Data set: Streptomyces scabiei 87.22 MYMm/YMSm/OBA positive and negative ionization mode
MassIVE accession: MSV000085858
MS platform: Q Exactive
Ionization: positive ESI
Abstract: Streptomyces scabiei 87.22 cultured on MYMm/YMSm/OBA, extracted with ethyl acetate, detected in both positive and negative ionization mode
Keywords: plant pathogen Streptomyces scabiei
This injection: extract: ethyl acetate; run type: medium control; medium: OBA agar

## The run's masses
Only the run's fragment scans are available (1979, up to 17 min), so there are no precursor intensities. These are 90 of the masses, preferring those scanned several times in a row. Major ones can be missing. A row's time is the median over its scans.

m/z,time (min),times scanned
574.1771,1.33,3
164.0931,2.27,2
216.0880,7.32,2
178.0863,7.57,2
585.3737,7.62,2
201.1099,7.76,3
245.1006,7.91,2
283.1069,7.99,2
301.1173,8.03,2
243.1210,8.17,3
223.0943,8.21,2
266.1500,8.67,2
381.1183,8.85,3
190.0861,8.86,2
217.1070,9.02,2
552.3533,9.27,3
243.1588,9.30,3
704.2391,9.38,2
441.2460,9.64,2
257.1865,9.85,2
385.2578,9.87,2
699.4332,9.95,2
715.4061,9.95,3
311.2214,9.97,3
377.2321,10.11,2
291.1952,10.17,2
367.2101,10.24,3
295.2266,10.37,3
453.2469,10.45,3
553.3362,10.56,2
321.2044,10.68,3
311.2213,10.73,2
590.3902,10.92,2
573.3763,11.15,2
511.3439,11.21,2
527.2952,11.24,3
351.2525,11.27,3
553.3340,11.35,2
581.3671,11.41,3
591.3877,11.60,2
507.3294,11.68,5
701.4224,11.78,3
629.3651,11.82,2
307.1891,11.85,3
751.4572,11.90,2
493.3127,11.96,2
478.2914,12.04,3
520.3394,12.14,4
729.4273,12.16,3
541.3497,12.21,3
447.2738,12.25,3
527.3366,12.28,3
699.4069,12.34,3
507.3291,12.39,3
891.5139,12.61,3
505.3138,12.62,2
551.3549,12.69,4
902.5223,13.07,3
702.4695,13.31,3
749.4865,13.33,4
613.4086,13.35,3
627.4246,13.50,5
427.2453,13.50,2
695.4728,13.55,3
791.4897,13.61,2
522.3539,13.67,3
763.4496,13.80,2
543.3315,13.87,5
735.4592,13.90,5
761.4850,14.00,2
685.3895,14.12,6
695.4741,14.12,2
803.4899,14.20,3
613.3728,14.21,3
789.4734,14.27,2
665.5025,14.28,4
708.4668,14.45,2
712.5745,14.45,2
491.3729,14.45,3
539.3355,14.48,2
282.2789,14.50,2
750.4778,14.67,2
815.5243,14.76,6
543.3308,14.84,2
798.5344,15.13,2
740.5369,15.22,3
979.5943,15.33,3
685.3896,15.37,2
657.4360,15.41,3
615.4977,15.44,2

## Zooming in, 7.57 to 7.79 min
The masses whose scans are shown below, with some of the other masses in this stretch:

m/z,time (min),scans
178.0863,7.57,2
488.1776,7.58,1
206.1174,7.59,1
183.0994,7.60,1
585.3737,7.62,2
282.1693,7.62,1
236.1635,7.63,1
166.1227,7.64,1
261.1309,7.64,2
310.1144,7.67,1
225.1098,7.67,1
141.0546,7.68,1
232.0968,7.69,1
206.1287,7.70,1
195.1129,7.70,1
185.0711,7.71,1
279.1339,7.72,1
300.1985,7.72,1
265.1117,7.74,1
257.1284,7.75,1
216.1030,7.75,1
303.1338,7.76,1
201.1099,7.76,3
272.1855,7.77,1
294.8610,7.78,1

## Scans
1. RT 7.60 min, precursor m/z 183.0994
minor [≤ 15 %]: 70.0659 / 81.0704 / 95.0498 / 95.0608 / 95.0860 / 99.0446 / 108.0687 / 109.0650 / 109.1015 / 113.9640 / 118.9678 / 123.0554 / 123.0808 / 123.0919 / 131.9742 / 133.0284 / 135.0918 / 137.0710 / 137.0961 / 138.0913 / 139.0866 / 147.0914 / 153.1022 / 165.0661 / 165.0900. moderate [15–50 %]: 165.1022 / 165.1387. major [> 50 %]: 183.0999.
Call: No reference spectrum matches. No formula scored well. Mass differences fit C2H5NO2 to 108.0687. Low-mass fragments fit 153.1022 C8H13N2O+, 139.0866 C7H11N2O+, 138.0913 C8H12NO+, 137.0710 C7H9N2O+, 135.0918 C8H11N2+, 123.0919 C7H11N2+, 123.0554 C6H7N2O+, 109.0650 C7H9O+.

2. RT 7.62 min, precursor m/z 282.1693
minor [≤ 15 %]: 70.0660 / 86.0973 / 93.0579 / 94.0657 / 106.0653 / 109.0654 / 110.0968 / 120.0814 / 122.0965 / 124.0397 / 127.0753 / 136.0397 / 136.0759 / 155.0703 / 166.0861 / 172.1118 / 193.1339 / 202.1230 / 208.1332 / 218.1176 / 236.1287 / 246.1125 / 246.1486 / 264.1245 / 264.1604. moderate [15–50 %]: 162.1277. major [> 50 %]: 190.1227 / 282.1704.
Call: Tentative composition C15H24NO4+.
Peaks: 70.0660 = C4H8N+; 86.0973 = C5H12N+; 94.0657 = C6H8N+; 106.0653 = C7H8N+; 109.0654 = C7H9O+; 110.0968 = C7H12N+; 120.0814 = C8H10N+; 122.0965 = C8H12N+; 124.0397 = C6H6NO2+; 127.0753 = C7H11O2+; 136.0397 = C7H6NO2+; 136.0759 = C8H10NO+; 155.0703 = C8H11O3+; 162.1277 = C11H16N+; 166.0861 = C9H12NO2+; 172.1118 = C12H14N+; 190.1227 = C12H16NO+ (C3H8O3 lost); 202.1230 = C13H16NO+; 208.1332 = C12H18NO2+ (C3H6O2 lost); 218.1176 = C13H16NO2+; 236.1287 = C13H18NO3+ (C2H6O lost); 246.1486 = C15H20NO2+ (2 H2O lost); 264.1604 = C15H22NO3+ (H2O lost); 282.1704 = C15H24NO4+ precursor

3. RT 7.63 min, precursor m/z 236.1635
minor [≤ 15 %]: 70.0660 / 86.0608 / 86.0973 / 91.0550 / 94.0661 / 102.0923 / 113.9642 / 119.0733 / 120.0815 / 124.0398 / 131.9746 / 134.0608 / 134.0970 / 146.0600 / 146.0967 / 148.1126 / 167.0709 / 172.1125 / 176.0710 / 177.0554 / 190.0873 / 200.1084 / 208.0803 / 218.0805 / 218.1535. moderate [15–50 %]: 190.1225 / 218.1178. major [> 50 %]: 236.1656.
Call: Tentative composition C14H22NO2+. The call may need more than this one scan.
Peaks: 70.0660 = C4H8N+; 86.0608 = C4H8NO+; 86.0973 = C5H12N+; 91.0550 = C7H7+; 94.0661 = C6H8N+; 102.0923 = C5H12NO+; 119.0733 = C8H9N+•; 120.0815 = C8H10N+; 124.0398 = C6H6NO2+; 134.0608 = C8H8NO+; 134.0970 = C9H12N+; 146.0967 = C10H12N+ (C4H10O2 lost); 148.1126 = C10H14N+ (C4H8O2 lost); 172.1125 = C12H14N+; 190.1225 = C12H16NO+ (C2H6O lost); 218.1535 = C14H20NO+ (H2O lost); 236.1656 = C14H22NO2+ precursor

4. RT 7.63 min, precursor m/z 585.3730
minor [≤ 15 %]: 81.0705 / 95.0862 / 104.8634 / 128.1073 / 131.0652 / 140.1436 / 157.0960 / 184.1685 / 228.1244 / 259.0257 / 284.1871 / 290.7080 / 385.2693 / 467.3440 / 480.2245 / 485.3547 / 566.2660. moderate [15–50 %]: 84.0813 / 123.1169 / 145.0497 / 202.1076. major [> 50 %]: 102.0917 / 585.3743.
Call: Tentative composition C30H53N2O9+.
Candidates for C30H52N2O9 [M+H]+, with the chance of each: CC1(C)CC(OC(=O)CCC(=O)OC2CC(C)(C)N(CCOC(=O)CCC(=O)O)C(C)(C)C2)CC(C)(C)N1CCO (in silico), p=10%; other, p=90%
Peaks: 81.0705 = C6H9+; 84.0813 = C5H10N+; 102.0917 = C5H12NO+; 123.1169 = C9H15+; 128.1073 = C7H14NO+; 140.1436 = C9H18N+; 145.0497 = C6H9O4+; 202.1076 = C9H16NO4+; 284.1871 = C15H26NO4+; 585.3743 = C30H53N2O9+ precursor

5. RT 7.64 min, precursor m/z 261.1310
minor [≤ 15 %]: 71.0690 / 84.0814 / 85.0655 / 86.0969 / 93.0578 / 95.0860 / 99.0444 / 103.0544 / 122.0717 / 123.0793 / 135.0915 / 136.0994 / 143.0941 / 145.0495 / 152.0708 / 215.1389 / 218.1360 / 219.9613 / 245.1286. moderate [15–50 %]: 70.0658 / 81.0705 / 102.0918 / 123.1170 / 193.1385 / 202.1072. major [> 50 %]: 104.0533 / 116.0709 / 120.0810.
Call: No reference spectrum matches. No formula scored well. Low-mass fragments fit 123.1170 C9H15+, 122.0717 C6H8N3+, 120.0810 C8H10N+, 116.0709 C5H10NO2+, 102.0918 C5H12NO+, 95.0860 C7H11+, 86.0969 C5H12N+, 84.0814 C5H10N+, 81.0705 C6H9+. Possible markers: 120.0810 (phenylalanine immonium).

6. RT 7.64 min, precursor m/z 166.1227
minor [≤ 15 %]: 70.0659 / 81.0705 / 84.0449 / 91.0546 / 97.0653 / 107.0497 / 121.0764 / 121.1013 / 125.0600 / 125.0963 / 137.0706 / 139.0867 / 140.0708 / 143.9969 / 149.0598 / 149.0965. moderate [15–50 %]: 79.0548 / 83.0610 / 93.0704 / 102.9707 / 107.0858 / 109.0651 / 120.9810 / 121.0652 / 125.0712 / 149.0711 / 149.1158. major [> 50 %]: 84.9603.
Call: Composition C10H16NO+; not identified further. Much of the strong signal is not assigned to this ion.

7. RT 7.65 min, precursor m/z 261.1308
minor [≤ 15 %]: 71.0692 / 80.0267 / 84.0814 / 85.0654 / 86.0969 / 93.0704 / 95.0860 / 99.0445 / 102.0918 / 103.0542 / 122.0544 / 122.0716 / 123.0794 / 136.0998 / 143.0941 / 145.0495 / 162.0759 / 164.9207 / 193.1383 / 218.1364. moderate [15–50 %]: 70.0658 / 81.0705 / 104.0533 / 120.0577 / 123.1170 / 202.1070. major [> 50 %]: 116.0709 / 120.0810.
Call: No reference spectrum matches. No formula scored well. Low-mass fragments fit 123.1170 C9H15+, 120.0810 C8H10N+, 116.0709 C5H10NO2+, 102.0918 C5H12NO+, 85.0654 C5H9O+, 81.0705 C6H9+. Possible markers: 120.0810 (phenylalanine immonium).

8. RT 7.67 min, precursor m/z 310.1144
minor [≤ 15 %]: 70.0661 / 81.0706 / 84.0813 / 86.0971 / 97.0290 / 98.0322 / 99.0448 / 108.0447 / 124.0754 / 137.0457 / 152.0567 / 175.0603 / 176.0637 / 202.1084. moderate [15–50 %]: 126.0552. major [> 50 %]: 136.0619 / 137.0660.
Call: Likely formula C12H15N5O5 ([M+H]+, ion C12H16N5O5+). Likely class: Purine nucleosides.
Candidates for C12H15N5O5 [M+H]+, with the chance of each: CC(=O)OCC1OC(n2cnc3c(N)ncnc32)C(O)C1O, p=21%; CC(=O)Nc1ncnc2c1ncn2C1OC(CO)C(O)C1O, p=10%; other, p=69%
Peaks: 86.0971 = C5H12N+; 108.0447 = C6H6NO+; 126.0552 = C6H8NO2+; 136.0619 = C5H6N5+; 175.0603 = C7H11O5+

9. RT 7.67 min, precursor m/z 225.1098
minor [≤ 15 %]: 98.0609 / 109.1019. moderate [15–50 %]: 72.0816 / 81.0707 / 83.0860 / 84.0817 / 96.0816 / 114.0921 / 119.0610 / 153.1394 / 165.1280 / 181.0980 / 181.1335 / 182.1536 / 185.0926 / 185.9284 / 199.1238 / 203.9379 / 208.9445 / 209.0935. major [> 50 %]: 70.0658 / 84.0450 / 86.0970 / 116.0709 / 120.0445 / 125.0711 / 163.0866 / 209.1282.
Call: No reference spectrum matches. No formula scored well. Low-mass fragments fit 163.0866 C9H11N2O+, 119.0610 C7H7N2+, 116.0709 C5H10NO2+, 109.1019 C8H13+, 86.0970 C5H12N+, 83.0860 C6H11+. Possible markers: 86.0970 (leucine or isoleucine immonium).

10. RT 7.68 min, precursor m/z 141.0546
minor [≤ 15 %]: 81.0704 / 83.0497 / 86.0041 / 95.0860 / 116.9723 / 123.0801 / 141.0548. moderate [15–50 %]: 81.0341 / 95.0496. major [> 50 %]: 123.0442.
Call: Likely formula C7H8O3 ([M+H]+, ion C7H9O3+).
Candidates for C7H8O3 [M+H]+, with the chance of each: 2-(2-oxopropyl)-2H-furan-5-one, CC(=O)CC1C=CC(=O)O1, p=7%; 4-(2-oxopropyl)-2H-furan-5-one, CC(=O)CC1=CCOC1=O, p=5%; 1-acetyl-3-oxabicyclo[3.1.0]hexan-2-one, CC(=O)C12CC1COC2=O, p=4%; 5-acetyl-5-methylfuran-2-one, CC(=O)C1(C)C=CC(=O)O1, p=3%; 4-acetyl-2,3-dihydropyran-6-one, CC(=O)C1=CC(=O)OCC1, p=3%; other, p=78%
Peaks: 81.0341 = C5H5O+ (C2H4O2 lost); 83.0497 = C5H7O+ (C2H2O2 lost); 95.0496 = C6H7O+ (CH2O2 lost); 123.0442 = C7H7O2+ (H2O lost); 141.0548 = C7H9O3+ precursor

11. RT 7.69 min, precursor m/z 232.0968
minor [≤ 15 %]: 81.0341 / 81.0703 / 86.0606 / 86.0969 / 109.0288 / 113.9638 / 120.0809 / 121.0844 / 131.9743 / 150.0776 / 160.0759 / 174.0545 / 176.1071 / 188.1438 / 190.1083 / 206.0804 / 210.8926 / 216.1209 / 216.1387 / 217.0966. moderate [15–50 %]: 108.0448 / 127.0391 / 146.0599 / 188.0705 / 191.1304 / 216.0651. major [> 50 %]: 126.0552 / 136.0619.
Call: Tentative composition C13H14NO3+. The call may need more than this one scan.
Peaks: 81.0341 = C5H5O+; 81.0703 = C6H9+; 86.0606 = C4H8NO+; 108.0448 = C6H6NO+; 109.0288 = C6H5O2+; 120.0809 = C8H10N+; 126.0552 = C6H8NO2+; 127.0391 = C6H7O3+; 146.0599 = C9H8NO+ (C4H6O2 lost); 160.0759 = C10H10NO+ (C3H4O2 lost); 174.0545 = C10H8NO2+ (C3H6O lost); 176.1071 = C11H14NO+ (C2O2 lost); 188.0705 = C11H10NO2+ (C2H4O lost); 216.0651 = C12H10NO3+ (CH4 lost)

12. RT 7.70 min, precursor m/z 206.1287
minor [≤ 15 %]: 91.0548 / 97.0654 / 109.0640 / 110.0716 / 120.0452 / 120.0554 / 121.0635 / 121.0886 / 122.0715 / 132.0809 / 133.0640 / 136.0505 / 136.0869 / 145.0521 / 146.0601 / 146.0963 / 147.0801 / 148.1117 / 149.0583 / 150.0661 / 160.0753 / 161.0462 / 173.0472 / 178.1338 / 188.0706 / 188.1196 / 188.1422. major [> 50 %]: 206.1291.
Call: Likely formula C11H15N3O ([M+H]+, ion C11H16N3O+).
Candidates for C11H15N3O [M+H]+, with the chance of each: CC(C)CC1Nc2ncccc2NC1=O, p=8%; 3-butyl-3,4-dihydro-1H-pyrido[2,3-b]pyrazin-2-one, CCCCC1Nc2ncccc2NC1=O, p=7%; 2-butan-2-yl-2,4-dihydro-1H-pyrido[3,4-b]pyrazin-3-one, CCC(C)C1Nc2ccncc2NC1=O, p=5%; CCC(C)C1Nc2ncccc2NC1=O, p=5%; 2-butyl-2,4-dihydro-1H-pyrido[3,4-b]pyrazin-3-one, CCCCC1Nc2ccncc2NC1=O, p=4%; other, p=71%
Peaks: 91.0548 = C7H7+; 97.0654 = C6H9O+; 110.0716 = C5H8N3+ (C6H8O lost); 120.0452 = C7H6NO+ (C4H10N2 lost); 120.0554 = C6H6N3+ (C5H10O lost); 121.0635 = C6H7N3+•; 122.0715 = C6H8N3+ (C5H8O lost); 132.0809 = C9H10N+ (C2H6N2O lost); 136.0505 = C6H6N3O+ (C5H10 lost); 136.0869 = C7H10N3+ (C4H6O lost); 146.0601 = C9H8NO+ (C2H8N2 lost); 146.0963 = C10H12N+ (CH4N2O lost); 147.0801 = C10H11O+ (CH5N3 lost); 148.1117 = C10H14N+ (CH2N2O lost); 149.0583 = C7H7N3O+•; 150.0661 = C7H8N3O+ (C4H8 lost); 160.0753 = C10H10NO+ (CH6N2 lost); 178.1338 = C10H16N3+ (CO lost); 188.1196 = C11H14N3+ (H2O lost); 206.1291 = C11H16N3O+ precursor

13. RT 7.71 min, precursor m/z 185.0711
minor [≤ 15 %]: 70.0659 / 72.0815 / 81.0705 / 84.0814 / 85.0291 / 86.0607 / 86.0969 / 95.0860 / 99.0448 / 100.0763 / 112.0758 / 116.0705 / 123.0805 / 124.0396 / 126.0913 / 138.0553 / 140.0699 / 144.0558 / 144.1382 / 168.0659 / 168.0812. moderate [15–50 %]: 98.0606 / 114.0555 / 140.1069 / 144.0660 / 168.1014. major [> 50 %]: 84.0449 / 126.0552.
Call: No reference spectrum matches. No formula scored well. Low-mass fragments fit 144.0558 C8H6N3+, 123.0805 C8H11O+, 95.0860 C7H11+, 84.0449 C4H6NO+, 81.0705 C6H9+. Possible markers: 84.0449 (glutamate or glutamine fragment).

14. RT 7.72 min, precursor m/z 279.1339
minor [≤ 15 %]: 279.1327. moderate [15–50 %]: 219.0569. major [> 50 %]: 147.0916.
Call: [M+H]+ of C14H18N2O4, probably alpha-ribazole, Cc1cc2ncn(C3OC(CO)C(O)C3O)c2cc1C. Likely class: Nucleoside and nucleotide analogues.
Candidates for C14H18N2O4 [M+H]+, with the chance of each: alpha-ribazole, Cc1cc2ncn(C3OC(CO)C(O)C3O)c2cc1C, p=79%; other, p=21%
Peaks: 147.0916 = C9H11N2+ from *n1cnc2cc(C)c(C)cc21; 279.1327 = C14H19N2O4+ precursor

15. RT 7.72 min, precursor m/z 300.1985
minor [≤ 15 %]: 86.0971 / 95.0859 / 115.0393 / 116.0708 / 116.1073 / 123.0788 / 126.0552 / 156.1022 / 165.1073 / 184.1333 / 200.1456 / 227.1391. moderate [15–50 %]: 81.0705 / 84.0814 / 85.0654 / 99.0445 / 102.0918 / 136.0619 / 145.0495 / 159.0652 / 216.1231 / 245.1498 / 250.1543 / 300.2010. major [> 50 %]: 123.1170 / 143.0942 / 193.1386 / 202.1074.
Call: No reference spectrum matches. No formula scored well. Low-mass fragments fit 156.1022 C8H14NO2+, 126.0552 C6H8NO2+, 123.1170 C9H15+, 116.1073 C6H14NO+, 116.0708 C5H10NO2+, 102.0918 C5H12NO+, 99.0445 C5H7O2+, 95.0859 C7H11+, 86.0971 C5H12N+, 85.0654 C5H9O+, 84.0814 C5H10N+, 81.0705 C6H9+. Possible markers: 84.0814 (lysine or pipecolate immonium).

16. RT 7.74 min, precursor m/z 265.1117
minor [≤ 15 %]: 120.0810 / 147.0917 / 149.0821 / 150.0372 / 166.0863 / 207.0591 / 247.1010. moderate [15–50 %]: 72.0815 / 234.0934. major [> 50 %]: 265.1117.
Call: Tentative composition C12H17N4OS+.
Peaks: 72.0815 = C4H10N+; 120.0810 = C8H10N+; 234.0934 = C11H14N4S+•; 247.1010 = C12H15N4S+ (H2O lost); 265.1117 = C12H17N4OS+ precursor

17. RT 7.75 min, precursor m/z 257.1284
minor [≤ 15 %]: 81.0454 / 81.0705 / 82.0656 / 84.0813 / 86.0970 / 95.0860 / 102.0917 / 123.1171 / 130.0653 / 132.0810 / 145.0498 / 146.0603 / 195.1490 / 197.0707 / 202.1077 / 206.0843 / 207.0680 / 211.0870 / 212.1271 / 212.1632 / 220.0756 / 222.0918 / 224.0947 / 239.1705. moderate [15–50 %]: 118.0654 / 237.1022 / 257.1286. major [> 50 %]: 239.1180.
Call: Composition C15H17N2O2+; not identified further.
Peaks: 81.0705 = C6H9+; 118.0654 = C8H8N+; 130.0653 = C9H8N+; 146.0603 = C9H8NO+; 197.0707 = C12H9N2O+ (C3H8O lost); 222.0918 = C15H12NO+ (H2O + NH3 lost); 239.1180 = C15H15N2O+ (H2O lost); 257.1286 = C15H17N2O2+ precursor

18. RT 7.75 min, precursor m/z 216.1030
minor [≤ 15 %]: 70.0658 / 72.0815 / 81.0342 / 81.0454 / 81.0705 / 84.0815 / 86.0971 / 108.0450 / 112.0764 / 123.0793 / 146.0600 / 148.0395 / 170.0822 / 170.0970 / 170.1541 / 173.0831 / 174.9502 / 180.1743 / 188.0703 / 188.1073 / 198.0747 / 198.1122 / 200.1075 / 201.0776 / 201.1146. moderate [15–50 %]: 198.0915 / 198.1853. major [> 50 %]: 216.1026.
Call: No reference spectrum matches. No formula scored well. Mass differences fit CH2O2 to 170.0970. Low-mass fragments fit 170.0970 C12H12N+, 146.0600 C9H8NO+, 108.0450 C6H6NO+, 81.0454 C4H5N2+.

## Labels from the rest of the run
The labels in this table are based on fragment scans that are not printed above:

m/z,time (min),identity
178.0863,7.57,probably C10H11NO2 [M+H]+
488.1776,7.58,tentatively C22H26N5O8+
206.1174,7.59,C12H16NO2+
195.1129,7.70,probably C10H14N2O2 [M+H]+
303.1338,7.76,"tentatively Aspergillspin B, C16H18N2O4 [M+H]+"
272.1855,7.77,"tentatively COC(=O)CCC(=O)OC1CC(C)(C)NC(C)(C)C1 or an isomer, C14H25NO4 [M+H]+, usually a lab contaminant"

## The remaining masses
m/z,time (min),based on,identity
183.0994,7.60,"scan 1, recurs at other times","unlabelled (perhaps background, or a peak's tail)"
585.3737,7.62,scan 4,tentatively C30H53N2O9+
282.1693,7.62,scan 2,tentatively C15H24NO4+
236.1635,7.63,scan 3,tentatively C14H22NO2+
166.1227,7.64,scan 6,probably C10H16NO+ (the spectrum may be mixed)
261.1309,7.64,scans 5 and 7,unlabelled
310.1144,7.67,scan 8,probably C12H15N5O5 [M+H]+
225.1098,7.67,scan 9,unlabelled
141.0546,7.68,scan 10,probably C7H8O3 [M+H]+
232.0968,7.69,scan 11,tentatively C13H14NO3+
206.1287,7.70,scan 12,probably C11H15N3O [M+H]+
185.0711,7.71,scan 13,unlabelled
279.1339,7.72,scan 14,"likely alpha-ribazole, C14H18N2O4 [M+H]+"
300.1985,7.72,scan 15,unlabelled
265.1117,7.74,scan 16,tentatively C12H17N4OS+
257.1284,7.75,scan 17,C15H17N2O2+
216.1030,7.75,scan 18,unlabelled
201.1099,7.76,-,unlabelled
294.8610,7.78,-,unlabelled